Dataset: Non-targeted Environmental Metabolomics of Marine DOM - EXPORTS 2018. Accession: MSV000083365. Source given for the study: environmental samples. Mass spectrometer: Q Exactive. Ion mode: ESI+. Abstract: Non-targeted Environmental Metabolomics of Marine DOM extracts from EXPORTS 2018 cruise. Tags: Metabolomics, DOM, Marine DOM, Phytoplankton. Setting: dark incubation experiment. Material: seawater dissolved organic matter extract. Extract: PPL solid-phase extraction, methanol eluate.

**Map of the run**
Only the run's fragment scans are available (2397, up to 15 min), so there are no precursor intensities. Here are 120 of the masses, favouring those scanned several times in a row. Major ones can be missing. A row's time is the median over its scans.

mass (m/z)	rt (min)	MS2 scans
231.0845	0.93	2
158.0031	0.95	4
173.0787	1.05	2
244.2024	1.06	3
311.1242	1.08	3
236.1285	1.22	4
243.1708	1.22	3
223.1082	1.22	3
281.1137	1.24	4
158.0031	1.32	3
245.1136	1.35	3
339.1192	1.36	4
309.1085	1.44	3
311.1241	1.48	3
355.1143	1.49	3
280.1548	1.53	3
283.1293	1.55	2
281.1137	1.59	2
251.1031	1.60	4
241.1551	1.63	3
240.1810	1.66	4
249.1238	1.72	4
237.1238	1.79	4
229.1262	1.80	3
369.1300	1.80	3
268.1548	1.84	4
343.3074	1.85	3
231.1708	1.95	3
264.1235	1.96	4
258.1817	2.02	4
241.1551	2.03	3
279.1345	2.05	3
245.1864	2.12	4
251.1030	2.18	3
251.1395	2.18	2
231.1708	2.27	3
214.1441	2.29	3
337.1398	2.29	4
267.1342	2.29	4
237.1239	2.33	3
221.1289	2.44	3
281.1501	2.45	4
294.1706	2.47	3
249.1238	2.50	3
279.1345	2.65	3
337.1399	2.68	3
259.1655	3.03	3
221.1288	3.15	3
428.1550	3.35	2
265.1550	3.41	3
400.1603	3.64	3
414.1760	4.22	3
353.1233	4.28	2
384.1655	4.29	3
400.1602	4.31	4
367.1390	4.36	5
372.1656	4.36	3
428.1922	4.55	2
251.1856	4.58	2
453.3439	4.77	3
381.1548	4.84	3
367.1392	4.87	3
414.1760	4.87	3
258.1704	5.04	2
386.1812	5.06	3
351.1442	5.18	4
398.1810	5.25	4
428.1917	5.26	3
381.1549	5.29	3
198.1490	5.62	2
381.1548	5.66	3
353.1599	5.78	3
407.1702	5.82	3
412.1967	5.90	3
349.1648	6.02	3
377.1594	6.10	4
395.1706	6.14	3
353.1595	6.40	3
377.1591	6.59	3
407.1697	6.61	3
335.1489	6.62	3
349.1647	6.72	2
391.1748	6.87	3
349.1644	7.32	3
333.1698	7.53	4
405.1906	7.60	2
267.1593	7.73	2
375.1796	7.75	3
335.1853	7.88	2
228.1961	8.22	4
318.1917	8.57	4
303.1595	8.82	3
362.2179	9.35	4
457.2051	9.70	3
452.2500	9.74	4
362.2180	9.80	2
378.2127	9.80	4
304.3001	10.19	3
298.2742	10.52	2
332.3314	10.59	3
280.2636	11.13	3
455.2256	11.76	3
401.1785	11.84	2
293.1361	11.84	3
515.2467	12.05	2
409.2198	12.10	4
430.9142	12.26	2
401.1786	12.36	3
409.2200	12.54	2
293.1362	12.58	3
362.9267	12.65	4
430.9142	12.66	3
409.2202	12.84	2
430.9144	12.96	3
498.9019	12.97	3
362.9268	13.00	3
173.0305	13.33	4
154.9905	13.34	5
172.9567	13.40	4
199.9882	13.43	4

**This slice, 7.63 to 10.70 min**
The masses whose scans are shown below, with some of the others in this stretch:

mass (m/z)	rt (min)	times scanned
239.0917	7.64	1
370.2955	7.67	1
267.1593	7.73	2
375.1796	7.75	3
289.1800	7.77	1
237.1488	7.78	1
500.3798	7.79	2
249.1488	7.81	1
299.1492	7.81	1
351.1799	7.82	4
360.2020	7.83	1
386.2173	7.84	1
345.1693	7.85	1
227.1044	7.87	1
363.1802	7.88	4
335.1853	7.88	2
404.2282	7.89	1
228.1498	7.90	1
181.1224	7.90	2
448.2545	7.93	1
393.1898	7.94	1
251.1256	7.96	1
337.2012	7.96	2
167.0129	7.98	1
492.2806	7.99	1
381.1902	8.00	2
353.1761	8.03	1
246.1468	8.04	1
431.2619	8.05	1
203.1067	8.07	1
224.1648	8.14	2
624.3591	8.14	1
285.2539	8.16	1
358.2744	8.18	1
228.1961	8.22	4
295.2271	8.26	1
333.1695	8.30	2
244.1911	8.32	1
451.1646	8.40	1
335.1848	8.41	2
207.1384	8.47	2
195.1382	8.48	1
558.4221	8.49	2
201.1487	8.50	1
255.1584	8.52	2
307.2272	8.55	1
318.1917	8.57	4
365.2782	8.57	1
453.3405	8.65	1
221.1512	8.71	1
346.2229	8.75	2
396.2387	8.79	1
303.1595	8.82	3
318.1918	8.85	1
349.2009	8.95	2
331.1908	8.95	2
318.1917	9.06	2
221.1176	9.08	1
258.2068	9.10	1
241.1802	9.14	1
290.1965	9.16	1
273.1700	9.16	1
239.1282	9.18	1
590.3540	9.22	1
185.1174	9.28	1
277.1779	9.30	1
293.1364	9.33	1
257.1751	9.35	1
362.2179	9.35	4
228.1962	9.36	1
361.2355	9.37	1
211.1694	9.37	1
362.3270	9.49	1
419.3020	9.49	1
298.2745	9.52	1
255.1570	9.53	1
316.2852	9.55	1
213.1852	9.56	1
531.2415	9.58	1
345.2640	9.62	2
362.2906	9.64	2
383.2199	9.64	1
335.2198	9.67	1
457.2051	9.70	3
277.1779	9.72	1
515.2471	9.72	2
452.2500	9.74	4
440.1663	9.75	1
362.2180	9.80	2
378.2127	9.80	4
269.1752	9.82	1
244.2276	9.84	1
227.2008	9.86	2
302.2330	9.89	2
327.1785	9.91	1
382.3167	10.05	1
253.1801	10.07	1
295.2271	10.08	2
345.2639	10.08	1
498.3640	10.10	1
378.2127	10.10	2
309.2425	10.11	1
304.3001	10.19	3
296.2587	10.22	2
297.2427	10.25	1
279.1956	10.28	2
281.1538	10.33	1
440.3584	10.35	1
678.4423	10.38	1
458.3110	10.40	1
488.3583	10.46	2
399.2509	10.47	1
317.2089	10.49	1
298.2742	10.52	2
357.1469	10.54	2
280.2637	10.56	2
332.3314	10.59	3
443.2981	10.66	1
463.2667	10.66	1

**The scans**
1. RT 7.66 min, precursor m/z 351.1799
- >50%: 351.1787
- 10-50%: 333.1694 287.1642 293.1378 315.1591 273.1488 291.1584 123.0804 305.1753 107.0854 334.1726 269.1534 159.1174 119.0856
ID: The ion is C19H27O6+. A better scan would help confirm this.

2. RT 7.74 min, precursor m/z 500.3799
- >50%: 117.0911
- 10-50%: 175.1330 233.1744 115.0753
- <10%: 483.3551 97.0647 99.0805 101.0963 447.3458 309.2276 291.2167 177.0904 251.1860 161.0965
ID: Fragment formulas: 233.1744 C12H25O4+, 175.1330 C9H19O3+, 117.0911 C6H13O2+, 115.0753 C6H11O2+, 97.0647 C6H9O+. [M+NH4]+ of C24H50O9, probably PPG (8), CC(O)COC(C)COC(C)COC(C)COC(C)COC(C)COC(C)COC(C)CO. Class: Organooxygen compounds.
Structure candidates for C24H50O9 [M+NH4]+, most likely first:
PPG (8), CC(O)COC(C)COC(C)COC(C)COC(C)COC(C)COC(C)COC(C)CO: 0.75
OCCCOCCCOCCCOCCCOCCCOCCCOCCCOCCCO: 0.05
CC(O)COC(C)COC(C)COC(C)COCC(C)OCC(C)OCC(C)OCC(C)O: 0.04
not listed: 0.16

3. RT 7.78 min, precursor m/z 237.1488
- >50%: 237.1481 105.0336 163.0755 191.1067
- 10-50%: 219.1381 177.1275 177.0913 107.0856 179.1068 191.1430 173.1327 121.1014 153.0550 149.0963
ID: Likely formula C14H20O3 ([M+H]+, ion C14H21O3+). A better scan would help confirm this.

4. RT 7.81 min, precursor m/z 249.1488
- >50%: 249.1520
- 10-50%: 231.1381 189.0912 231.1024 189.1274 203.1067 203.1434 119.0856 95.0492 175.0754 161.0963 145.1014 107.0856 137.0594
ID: Losses from the precursor: H2O to 231.1381, CH2O2 to 203.1434, C2H6O to 203.1067, C2H4O2 to 189.1274. Small ions: 145.1014 C11H13+, 119.0856 C9H11+, 107.0856 C8H11+, 95.0492 C6H7O+.

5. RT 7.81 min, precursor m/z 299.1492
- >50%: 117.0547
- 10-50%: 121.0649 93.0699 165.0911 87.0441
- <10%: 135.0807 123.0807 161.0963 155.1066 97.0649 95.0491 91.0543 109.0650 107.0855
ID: Assigned ions: 121.0649 C8H9O+, 117.0547 C5H9O3+, 93.0699 C7H9+. Likely formula C15H22O6 ([M+H]+, ion C15H23O6+).

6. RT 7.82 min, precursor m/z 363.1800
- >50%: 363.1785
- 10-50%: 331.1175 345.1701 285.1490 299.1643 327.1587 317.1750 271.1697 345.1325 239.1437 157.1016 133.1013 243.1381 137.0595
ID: Fragments: 345.1701 C20H25O5+, 327.1587 C20H23O4+, 317.1750 C19H25O4+, 299.1643 C19H23O3+, 285.1490 C18H21O3+, 271.1697 C18H23O2+. Likely formula C20H26O6 ([M+H]+, ion C20H27O6+).

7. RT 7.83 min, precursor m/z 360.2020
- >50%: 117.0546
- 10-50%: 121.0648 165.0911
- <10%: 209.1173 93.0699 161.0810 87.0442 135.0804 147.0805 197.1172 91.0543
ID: [M+NH4]+ of C17H26O7, probably COC(=O)COCCOCCOCCOCCOc1ccccc1. Class: Phenol ethers.
Structure candidates for C17H26O7 [M+NH4]+, most likely first:
COC(=O)COCCOCCOCCOCCOc1ccccc1: 0.72
not listed: 0.28

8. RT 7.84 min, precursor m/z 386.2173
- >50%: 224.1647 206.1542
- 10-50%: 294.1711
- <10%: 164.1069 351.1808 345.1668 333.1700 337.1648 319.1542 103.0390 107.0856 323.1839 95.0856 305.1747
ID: Assigned product ions: 294.1711 C16H24NO4+, 224.1647 C13H22NO2+, 206.1542 C13H20NO+. Likely formula C19H31NO7 ([M+H]+, ion C19H32NO7+).

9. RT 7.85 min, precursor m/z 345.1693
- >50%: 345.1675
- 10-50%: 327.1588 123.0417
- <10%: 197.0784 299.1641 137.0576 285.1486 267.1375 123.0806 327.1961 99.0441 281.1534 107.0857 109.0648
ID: Losses from the precursor: H2O to 327.1588, CH2O2 to 299.1641, C2H4O2 to 285.1486, CH2O2 + H2O to 281.1534. Small ions: 109.0648 C7H9O+, 107.0857 C8H11+, 99.0441 C5H7O2+.

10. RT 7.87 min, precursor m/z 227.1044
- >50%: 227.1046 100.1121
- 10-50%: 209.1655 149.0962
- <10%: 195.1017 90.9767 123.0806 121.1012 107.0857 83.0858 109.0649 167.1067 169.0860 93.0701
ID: The ion is C13H16NaO2+. Another ion of the same compound would help confirm this.

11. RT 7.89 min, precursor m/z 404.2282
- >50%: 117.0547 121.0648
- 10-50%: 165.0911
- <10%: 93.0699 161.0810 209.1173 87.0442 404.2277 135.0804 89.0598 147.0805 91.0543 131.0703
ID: [M+NH4]+ of C19H30O8; best candidate, uncertain: COC(=O)COCCOCCOCCOCCOCCOc1ccccc1. Class: Phenol ethers.
Structure candidates for C19H30O8 [M+NH4]+, most likely first:
COC(=O)COCCOCCOCCOCCOCCOc1ccccc1: 0.69
not listed: 0.31

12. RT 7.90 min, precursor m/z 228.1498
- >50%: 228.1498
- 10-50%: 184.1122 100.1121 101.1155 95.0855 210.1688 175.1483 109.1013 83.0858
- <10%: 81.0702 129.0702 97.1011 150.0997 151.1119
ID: The ion is C14H18N3+. A better scan would help confirm this.

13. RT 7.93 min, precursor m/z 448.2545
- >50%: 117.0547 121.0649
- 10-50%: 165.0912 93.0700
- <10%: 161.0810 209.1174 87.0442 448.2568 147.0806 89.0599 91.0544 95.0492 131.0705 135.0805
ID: Assigned ions: 165.0912 C10H13O2+, 121.0649 C8H9O+, 117.0547 C5H9O3+, 93.0700 C7H9+. [M+NH4]+ of C21H34O9, probably COC(=O)COCCOCCOCCOCCOCCOCCOc1ccccc1. Class: Phenol ethers.
Structure candidates for C21H34O9 [M+NH4]+, most likely first:
COC(=O)COCCOCCOCCOCCOCCOCCOc1ccccc1: 0.72
not listed: 0.28

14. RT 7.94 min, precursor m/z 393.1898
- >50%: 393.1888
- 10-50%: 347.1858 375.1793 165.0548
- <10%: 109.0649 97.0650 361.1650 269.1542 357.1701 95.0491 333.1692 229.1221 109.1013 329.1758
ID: Fragments: 347.1858 C20H27O5+, 165.0548 C9H9O3+, 109.0649 C7H9O+, 97.0650 C6H9O+. Ion formula probably C21H29O7+.

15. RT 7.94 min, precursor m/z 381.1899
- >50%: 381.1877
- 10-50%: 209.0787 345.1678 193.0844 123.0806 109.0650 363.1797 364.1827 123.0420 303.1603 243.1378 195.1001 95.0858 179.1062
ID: Likely formula C18H30O7 ([M+Na]+, ion C18H30NaO7+). A better scan would help confirm this.

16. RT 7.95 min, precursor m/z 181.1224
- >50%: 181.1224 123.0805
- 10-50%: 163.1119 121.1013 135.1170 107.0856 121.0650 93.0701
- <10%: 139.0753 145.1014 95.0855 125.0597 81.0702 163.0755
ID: Assigned ions: 163.1119 C11H15O+, 135.1170 C10H15+, 121.1013 C9H13+, 121.0650 C8H9O+, 107.0856 C8H11+, 93.0701 C7H9+. The ion is C11H17O2+.

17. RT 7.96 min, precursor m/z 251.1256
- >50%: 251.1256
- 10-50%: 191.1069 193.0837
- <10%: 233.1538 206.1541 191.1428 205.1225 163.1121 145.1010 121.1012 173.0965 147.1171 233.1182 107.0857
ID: Fragments: 193.0837 C9H14NaO3+, 191.1069 C12H15O2+, 163.1121 C11H15O+, 145.1010 C11H13+. Likely formula C12H20O4 ([M+Na]+, ion C12H20NaO4+).

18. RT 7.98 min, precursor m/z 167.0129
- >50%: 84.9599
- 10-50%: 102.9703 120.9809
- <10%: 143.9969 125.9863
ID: Likely inorganic or metal-containing ion.

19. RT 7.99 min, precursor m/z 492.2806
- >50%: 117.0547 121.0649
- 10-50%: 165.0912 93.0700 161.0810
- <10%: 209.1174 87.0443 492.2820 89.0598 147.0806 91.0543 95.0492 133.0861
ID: Assigned ions: 165.0912 C10H13O2+, 121.0649 C8H9O+, 117.0547 C5H9O3+, 93.0700 C7H9+. [M+NH4]+ of C23H38O10; best candidate, uncertain: COC(=O)COCCOCCOCCOCCOCCOCCOCCOc1ccccc1. Class: Phenol ethers.
Structure candidates for C23H38O10 [M+NH4]+, most likely first:
COC(=O)COCCOCCOCCOCCOCCOCCOCCOc1ccccc1: 0.64
O=C(O)CCOCCOCCOCCOCCOCCOCCOCCOc1ccccc1: 0.04
not listed: 0.32

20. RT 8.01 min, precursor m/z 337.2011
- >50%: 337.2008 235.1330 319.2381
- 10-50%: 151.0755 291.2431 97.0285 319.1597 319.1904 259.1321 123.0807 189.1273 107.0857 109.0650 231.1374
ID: The ion is C19H29O5+. A better scan would help confirm this.

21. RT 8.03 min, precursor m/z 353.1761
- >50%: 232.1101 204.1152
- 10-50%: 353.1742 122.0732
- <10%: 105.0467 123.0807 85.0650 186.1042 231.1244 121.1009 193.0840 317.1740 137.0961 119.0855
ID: Assigned product ions: 232.1101 C11H19ClNO2+, 204.1152 C10H19ClNO+, 122.0732 C5H13ClN+, 105.0467 C5H10Cl+. Likely formula C16H30Cl2N2O2 ([M+H]+, ion C16H31Cl2N2O2+).
Structure candidates for C16H30Cl2N2O2 [M+H]+, most likely first:
O=C(CCCCC(=O)NCCCCCCl)NCCCCCCl (in silico): 0.14
not listed: 0.86

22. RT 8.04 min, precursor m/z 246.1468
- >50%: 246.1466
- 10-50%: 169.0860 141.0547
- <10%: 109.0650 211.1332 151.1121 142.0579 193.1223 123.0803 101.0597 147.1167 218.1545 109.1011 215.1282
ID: Fragments: 193.1223 C12H17O2+, 151.1121 C10H15O+, 147.1167 C11H15+, 109.1011 C8H13+, 109.0650 C7H9O+, 101.0597 C5H9O2+. Ion formula probably C13H21NNaO2+.

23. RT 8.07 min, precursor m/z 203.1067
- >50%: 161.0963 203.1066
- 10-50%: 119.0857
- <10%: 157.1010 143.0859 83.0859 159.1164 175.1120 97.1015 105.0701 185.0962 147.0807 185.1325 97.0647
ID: Fragments: 161.0963 C11H13O+, 119.0857 C9H11+. The ion is C13H15O2+.

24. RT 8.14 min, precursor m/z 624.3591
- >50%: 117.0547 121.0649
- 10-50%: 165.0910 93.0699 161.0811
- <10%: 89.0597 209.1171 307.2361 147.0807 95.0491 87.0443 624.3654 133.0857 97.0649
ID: Assigned product ions: 165.0910 C10H13O2+, 161.0811 C7H13O4+, 121.0649 C8H9O+, 117.0547 C5H9O3+, 93.0699 C7H9+, 89.0597 C4H9O2+. Likely formula C29H50O13 ([M+NH4]+, ion C29H54NO13+).
Structure candidates for C29H50O13 [M+NH4]+, most likely first:
COC(=O)COCCOCCOCCOCCOCCOCCOCCOCCOCCOCCOc1ccccc1: 0.47
O=C(O)CCOCCOCCOCCOCCOCCOCCOCCOCCOCCOCCOc1ccccc1: 0.12
not listed: 0.41

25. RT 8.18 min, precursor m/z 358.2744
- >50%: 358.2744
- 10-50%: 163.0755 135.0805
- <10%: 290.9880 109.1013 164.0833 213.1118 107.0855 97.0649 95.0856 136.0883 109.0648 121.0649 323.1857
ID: Peaks explained: 163.0755 C10H11O2+, 135.0805 C9H11O+, 109.1013 C8H13+, 107.0855 C8H11+, 97.0649 C6H9O+, 95.0856 C7H11+. Level 4: C23H35NO2 | [M+H]+.

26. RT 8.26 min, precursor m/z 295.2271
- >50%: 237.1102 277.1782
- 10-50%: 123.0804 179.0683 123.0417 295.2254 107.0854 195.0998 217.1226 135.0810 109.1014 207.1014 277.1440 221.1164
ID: Fragments: 135.0810 C9H11O+, 109.1014 C8H13+, 107.0854 C8H11+. Ion formula probably C18H31O3+.

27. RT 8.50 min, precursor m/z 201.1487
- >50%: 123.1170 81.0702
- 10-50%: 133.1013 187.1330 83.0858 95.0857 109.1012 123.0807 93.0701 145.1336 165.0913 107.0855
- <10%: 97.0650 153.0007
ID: Peaks explained: 187.1330 C10H19O3+, 133.1013 C10H13+, 123.1170 C9H15+, 95.0857 C7H11+, 83.0858 C6H11+, 81.0702 C6H9+. Likely formula C11H20O3 ([M+H]+, ion C11H21O3+).
Structure candidates for C11H20O3 [M+H]+, most likely first:
Methyl 9-oxodecanoate, COC(=O)CCCCCCCC(C)=O: 0.43
methyl (2S,4S,6R)-2,4,6-trimethyl-7-oxoheptanoate, COC(=O)C(C)CC(C)CC(C)C=O: 0.05
not listed: 0.52

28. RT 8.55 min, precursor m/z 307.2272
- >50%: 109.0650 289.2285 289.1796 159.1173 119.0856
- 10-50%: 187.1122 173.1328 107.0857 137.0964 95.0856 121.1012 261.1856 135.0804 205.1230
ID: Fragments: 173.1328 C13H17+, 159.1173 C12H15+, 137.0964 C9H13O+, 119.0856 C9H11+, 109.0650 C7H9O+, 107.0857 C8H11+. The ion is C19H31O3+.
Structure candidates for C19H30O3 [M+H]+, most likely first:
Oxandrolone, CC12COC(=O)CC1CCC1C2CCC2(C)C1CCC2(C)O: 0.20
not listed: 0.80

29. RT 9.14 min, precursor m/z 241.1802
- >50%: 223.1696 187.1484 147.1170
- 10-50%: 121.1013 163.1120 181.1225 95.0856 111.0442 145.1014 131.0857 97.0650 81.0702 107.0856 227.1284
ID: Fragments: 223.1696 C14H23O2+, 187.1484 C14H19+, 181.1225 C11H17O2+, 163.1120 C11H15O+, 147.1170 C11H15+, 121.1013 C9H13+. Likely formula C14H24O3 ([M+H]+, ion C14H25O3+).

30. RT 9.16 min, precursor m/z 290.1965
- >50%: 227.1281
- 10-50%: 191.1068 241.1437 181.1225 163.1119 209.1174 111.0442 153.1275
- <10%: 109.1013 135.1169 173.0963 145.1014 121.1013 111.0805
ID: Assigned ions: 227.1281 C12H19O4+, 191.1068 C12H15O2+, 181.1225 C11H17O2+. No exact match. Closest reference: 4-Oxododecanedioic acid, O=C(O)CCCCCCCC(=O)CCC(=O)O ([M+NH4]+ 262.1649), shifted by +28.0313 (+C2H4). Formula C14H24O5, [M+NH4]+. The scaffold is a hypothesis.

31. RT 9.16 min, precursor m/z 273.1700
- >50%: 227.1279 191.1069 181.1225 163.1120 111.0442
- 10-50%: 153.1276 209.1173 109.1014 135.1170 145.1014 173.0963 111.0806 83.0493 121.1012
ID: Elutes with scan 30, and the two masses fit one molecule, C14H24O5, as [M+NH4]+ there and [M+H]+ here. The ion is then C14H25O5+.

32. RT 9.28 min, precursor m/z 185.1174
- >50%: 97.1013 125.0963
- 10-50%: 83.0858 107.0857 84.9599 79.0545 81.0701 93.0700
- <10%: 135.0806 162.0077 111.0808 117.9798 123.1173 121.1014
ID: Fragment formulas: 125.0963 C8H13O+, 107.0857 C8H11+, 97.1013 C7H13+, 83.0858 C6H11+, 81.0701 C6H9+, 79.0545 C6H7+. The ion is C10H17O3+.

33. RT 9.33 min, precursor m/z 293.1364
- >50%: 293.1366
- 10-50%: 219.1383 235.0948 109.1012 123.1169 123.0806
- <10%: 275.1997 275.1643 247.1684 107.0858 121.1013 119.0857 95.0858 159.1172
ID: Fragments: 235.0948 C11H16NaO4+, 219.1383 C14H19O2+, 123.1169 C9H15+, 121.1013 C9H13+, 109.1012 C8H13+, 107.0858 C8H11+. Ion formula probably C14H22NaO5+.

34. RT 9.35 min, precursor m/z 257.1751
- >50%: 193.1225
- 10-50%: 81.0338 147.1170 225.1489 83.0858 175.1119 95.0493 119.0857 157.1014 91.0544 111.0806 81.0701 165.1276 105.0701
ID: Assigned ions: 193.1225 C12H17O2+, 147.1170 C11H15+, 81.0338 C5H5O+. Likely formula C14H24O4 ([M+H]+, ion C14H25O4+).

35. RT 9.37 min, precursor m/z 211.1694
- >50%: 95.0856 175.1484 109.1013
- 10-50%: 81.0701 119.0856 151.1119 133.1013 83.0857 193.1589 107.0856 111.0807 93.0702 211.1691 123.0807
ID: Fragment formulas: 175.1484 C13H19+, 109.1013 C8H13+, 95.0856 C7H11+. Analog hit: 5-Dodecanolide | CCCCCCCC1CCCC(=O)O1 | [M+H]+ | delta +12.0000 | +C. That gives C13H22O2 ([M+H]+). The link is tentative.

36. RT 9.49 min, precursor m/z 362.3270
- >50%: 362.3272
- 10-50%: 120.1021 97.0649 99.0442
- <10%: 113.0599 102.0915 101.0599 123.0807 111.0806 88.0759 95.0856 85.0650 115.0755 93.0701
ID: Fragments: 120.1021 C5H14NO2+, 99.0442 C5H7O2+, 97.0649 C6H9O+. Likely formula C20H44NO4 ([M]+, ion C20H44NO4+).

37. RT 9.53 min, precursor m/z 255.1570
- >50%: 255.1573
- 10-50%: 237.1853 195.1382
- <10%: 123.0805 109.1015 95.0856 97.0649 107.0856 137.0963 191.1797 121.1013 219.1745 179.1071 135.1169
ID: No annotation.

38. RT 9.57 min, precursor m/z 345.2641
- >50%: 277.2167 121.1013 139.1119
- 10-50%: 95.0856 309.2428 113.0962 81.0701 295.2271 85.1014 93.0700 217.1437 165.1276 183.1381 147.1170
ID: Assigned ions: 309.2428 C19H33O3+, 277.2167 C18H29O2+, 139.1119 C9H15O+, 121.1013 C9H13+, 113.0962 C7H13O+, 95.0856 C7H11+. A weak lead: FA 18:1;O3 methyl ester, C19H36O5, [M+H]+.

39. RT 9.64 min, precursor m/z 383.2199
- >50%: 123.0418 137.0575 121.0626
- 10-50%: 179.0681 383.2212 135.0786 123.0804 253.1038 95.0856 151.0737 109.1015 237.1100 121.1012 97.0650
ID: Elutes with scan 38, and together they fit one molecule, C19H36O5, as [M+H]+ there and [M+K]+ here. That would make the ion C19H36KO5+.

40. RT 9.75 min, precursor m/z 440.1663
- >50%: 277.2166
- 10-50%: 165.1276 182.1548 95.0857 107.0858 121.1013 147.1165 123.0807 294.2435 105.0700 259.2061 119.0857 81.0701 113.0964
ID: Peaks explained: 277.2166 C18H29O2+, 182.1548 C11H20NO+, 165.1276 C11H17O+. Ion formula probably C22H31ClNO4S+.
Structure candidates for C22H30ClNO4S [M+H]+, most likely first:
Cc1cc(Cl)ccc1S(=O)(=O)NCC1C2CCC(CC2)C1C=CCCCC(=O)O: 0.11
not listed: 0.89

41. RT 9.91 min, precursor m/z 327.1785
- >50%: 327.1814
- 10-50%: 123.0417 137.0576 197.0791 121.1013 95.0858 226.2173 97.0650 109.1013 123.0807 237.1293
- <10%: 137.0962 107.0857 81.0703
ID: Small ions: 137.0962 C9H13O+, 121.1013 C9H13+, 109.1013 C8H13+, 97.0650 C6H9O+, 95.0858 C7H11+.

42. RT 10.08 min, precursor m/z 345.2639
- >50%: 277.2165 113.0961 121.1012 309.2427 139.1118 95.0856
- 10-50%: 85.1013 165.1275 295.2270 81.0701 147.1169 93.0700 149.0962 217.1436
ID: Assigned product ions: 277.2165 C18H29O2+, 113.0961 C7H13O+. A weak lead: FA 18:1;O3 methyl ester, C19H36O5, [M+H]+.

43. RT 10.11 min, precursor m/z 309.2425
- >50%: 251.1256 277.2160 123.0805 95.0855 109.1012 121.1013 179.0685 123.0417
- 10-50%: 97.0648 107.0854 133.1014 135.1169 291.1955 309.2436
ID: Appears at about the same time as scan 42, and the two masses fit one molecule, C19H36O5, as [M+H]+ there and [M+H-2H2O]+ here. That would make the ion C19H33O3+.

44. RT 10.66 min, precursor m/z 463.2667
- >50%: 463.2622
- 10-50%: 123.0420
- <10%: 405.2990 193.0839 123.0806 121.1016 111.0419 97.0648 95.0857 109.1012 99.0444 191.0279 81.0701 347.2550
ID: Small ions: 121.1016 C9H13+, 109.1012 C8H13+, 99.0444 C5H7O2+, 97.0648 C6H9O+, 95.0857 C7H11+.

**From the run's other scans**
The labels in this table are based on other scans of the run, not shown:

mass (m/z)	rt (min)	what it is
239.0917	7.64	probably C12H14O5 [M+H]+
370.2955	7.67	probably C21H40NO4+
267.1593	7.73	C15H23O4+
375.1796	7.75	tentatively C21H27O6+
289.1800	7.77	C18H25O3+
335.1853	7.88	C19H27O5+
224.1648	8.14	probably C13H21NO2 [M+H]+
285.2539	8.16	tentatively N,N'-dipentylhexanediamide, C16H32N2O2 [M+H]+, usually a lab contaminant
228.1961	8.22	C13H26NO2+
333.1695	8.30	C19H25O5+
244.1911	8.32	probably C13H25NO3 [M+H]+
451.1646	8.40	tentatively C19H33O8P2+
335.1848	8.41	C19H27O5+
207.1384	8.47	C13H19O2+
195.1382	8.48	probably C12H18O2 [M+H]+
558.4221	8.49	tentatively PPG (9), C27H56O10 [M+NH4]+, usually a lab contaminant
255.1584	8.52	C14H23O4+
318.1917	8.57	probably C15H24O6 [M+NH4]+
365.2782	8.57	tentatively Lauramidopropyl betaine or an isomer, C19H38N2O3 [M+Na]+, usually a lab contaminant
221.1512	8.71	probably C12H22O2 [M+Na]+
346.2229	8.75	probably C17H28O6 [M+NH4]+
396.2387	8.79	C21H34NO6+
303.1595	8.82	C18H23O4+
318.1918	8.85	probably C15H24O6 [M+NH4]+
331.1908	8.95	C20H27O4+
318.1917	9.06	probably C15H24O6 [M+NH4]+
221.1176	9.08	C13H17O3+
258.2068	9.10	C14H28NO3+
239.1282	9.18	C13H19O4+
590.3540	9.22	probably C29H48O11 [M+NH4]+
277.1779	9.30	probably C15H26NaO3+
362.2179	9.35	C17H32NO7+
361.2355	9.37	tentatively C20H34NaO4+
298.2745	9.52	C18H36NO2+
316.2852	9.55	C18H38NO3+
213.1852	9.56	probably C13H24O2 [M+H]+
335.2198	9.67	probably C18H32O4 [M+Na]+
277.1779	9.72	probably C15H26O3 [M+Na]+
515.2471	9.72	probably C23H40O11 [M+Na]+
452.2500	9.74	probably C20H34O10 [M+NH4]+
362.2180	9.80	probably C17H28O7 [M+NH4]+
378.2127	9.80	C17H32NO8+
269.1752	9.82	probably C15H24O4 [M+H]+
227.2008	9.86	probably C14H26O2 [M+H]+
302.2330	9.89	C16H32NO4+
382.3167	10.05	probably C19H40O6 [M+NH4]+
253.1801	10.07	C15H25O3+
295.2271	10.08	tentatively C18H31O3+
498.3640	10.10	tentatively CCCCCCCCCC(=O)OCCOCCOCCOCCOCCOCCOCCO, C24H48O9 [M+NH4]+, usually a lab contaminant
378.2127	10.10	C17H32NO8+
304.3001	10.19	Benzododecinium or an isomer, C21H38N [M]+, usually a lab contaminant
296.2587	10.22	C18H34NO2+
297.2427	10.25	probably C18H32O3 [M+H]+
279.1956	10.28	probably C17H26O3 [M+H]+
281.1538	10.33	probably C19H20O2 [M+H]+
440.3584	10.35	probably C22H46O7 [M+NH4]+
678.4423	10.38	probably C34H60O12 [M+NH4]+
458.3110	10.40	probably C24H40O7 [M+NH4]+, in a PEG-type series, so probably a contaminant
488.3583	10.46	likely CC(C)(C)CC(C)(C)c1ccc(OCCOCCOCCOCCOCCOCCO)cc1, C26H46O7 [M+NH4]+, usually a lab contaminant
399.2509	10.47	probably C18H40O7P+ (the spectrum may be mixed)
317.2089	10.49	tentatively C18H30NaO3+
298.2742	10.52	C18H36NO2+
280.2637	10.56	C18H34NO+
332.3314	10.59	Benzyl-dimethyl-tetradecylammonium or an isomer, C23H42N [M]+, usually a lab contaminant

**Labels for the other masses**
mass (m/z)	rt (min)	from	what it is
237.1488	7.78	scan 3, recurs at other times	probably C14H20O3 [M+H]+ (perhaps background, or a peak's tail)
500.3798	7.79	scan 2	likely PPG (8), C24H50O9 [M+NH4]+, usually a lab contaminant
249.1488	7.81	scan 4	no label
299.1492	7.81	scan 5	probably C15H22O6 [M+H]+
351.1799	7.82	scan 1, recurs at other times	probably C19H27O6+ (perhaps background, or a peak's tail)
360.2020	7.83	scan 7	likely COC(=O)COCCOCCOCCOCCOc1ccccc1, C17H26O7 [M+NH4]+, usually a lab contaminant
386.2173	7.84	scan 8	probably C19H31NO7 [M+H]+
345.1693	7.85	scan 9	no label
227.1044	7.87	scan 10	probably C13H16NaO2+
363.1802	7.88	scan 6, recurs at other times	probably C20H26O6 [M+H]+ (perhaps background, or a peak's tail)
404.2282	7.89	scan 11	tentatively COC(=O)COCCOCCOCCOCCOCCOc1ccccc1, C19H30O8 [M+NH4]+, usually a lab contaminant
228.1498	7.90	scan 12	probably C14H18N3+
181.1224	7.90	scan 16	C11H17O2+
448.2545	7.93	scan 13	likely COC(=O)COCCOCCOCCOCCOCCOCCOc1ccccc1, C21H34O9 [M+NH4]+, usually a lab contaminant
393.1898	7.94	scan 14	tentatively C21H29O7+
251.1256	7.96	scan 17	probably C12H20O4 [M+Na]+
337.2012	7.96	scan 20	probably C19H29O5+
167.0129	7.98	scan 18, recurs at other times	probably an inorganic or metal-containing ion (perhaps background, or a peak's tail)
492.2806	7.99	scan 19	tentatively COC(=O)COCCOCCOCCOCCOCCOCCOCCOc1ccccc1, C23H38O10 [M+NH4]+, usually a lab contaminant
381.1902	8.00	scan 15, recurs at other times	probably C18H30O7 [M+Na]+ (perhaps background, or a peak's tail)
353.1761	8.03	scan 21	probably C16H30Cl2N2O2 [M+H]+
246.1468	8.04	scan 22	tentatively C13H21NNaO2+
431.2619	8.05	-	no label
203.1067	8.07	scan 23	C13H15O2+
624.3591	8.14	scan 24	probably C29H50O13 [M+NH4]+, in a PEG-type series, so probably a contaminant
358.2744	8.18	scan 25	probably C23H35NO2 [M+H]+
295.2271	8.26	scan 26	tentatively C18H31O3+
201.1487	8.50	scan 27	probably C11H20O3 [M+H]+
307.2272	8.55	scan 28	C19H31O3+
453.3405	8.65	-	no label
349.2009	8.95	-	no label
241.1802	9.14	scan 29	probably C14H24O3 [M+H]+
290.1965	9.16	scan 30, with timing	probably [M+NH4]+ of the molecule that gives 273.1700 (C14H24O5)
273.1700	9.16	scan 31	probably C14H24O5 [M+H]+
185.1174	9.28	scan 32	C10H17O3+
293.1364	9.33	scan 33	tentatively C14H22NaO5+
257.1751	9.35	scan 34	probably C14H24O4 [M+H]+
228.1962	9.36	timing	probably [M+NH4]+ of the molecule that gives 211.1694 (C13H22O2)
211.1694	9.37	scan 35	probably C13H22O2 [M+H]+
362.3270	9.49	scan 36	probably C20H44NO4 [M]+
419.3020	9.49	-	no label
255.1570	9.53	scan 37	no label
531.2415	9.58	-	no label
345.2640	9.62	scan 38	tentatively FA 18:1;O3 methyl ester, C19H36O5 [M+H]+
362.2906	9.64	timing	probably [M+NH4]+ of the molecule that gives 345.2640 (tentatively FA 18:1;O3 methyl ester)
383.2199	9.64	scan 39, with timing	probably [M+K]+ of the molecule that gives 345.2640 (tentatively FA 18:1;O3 methyl ester)
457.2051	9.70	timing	probably [M+Na]+ of the molecule that gives 452.2500 (C20H34O10)
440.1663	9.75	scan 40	tentatively C22H31ClNO4S+
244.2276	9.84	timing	probably [M+NH4]+ of the molecule that gives 227.2008 (C14H26O2)
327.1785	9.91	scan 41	no label
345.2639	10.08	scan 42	tentatively FA 18:1;O3 methyl ester, C19H36O5 [M+H]+
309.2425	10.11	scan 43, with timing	probably [M+H-2H2O]+ of the molecule that gives 345.2639 (tentatively FA 18:1;O3 methyl ester)
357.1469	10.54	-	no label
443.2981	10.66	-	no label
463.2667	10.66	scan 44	no label

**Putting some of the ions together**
- At 9.16 min, 2 masses probably come from one molecule, C14H24O5: 273.1700 [M+H]+ and 290.1965 [M+NH4]+.
- At 9.37 min, 2 masses probably come from one molecule, C13H22O2: 211.1694 [M+H]+ and 228.1962 [M+NH4]+.
- At 9.62 min, 3 masses probably come from one molecule, tentatively FA 18:1;O3 methyl ester (C19H36O5): 345.2640 [M+H]+, 362.2906 [M+NH4]+ and 383.2199 [M+K]+.
- At 9.74 min, 2 masses probably come from one molecule, C20H34O10: 452.2500 [M+NH4]+ and 457.2051 [M+Na]+.
- At 9.86 min, 2 masses probably come from one molecule, C14H26O2: 227.2008 [M+H]+ and 244.2276 [M+NH4]+.
- At 10.08 min, 2 masses probably come from one molecule, tentatively FA 18:1;O3 methyl ester (C19H36O5): 345.2639 [M+H]+ and 309.2425 [M+H-2H2O]+.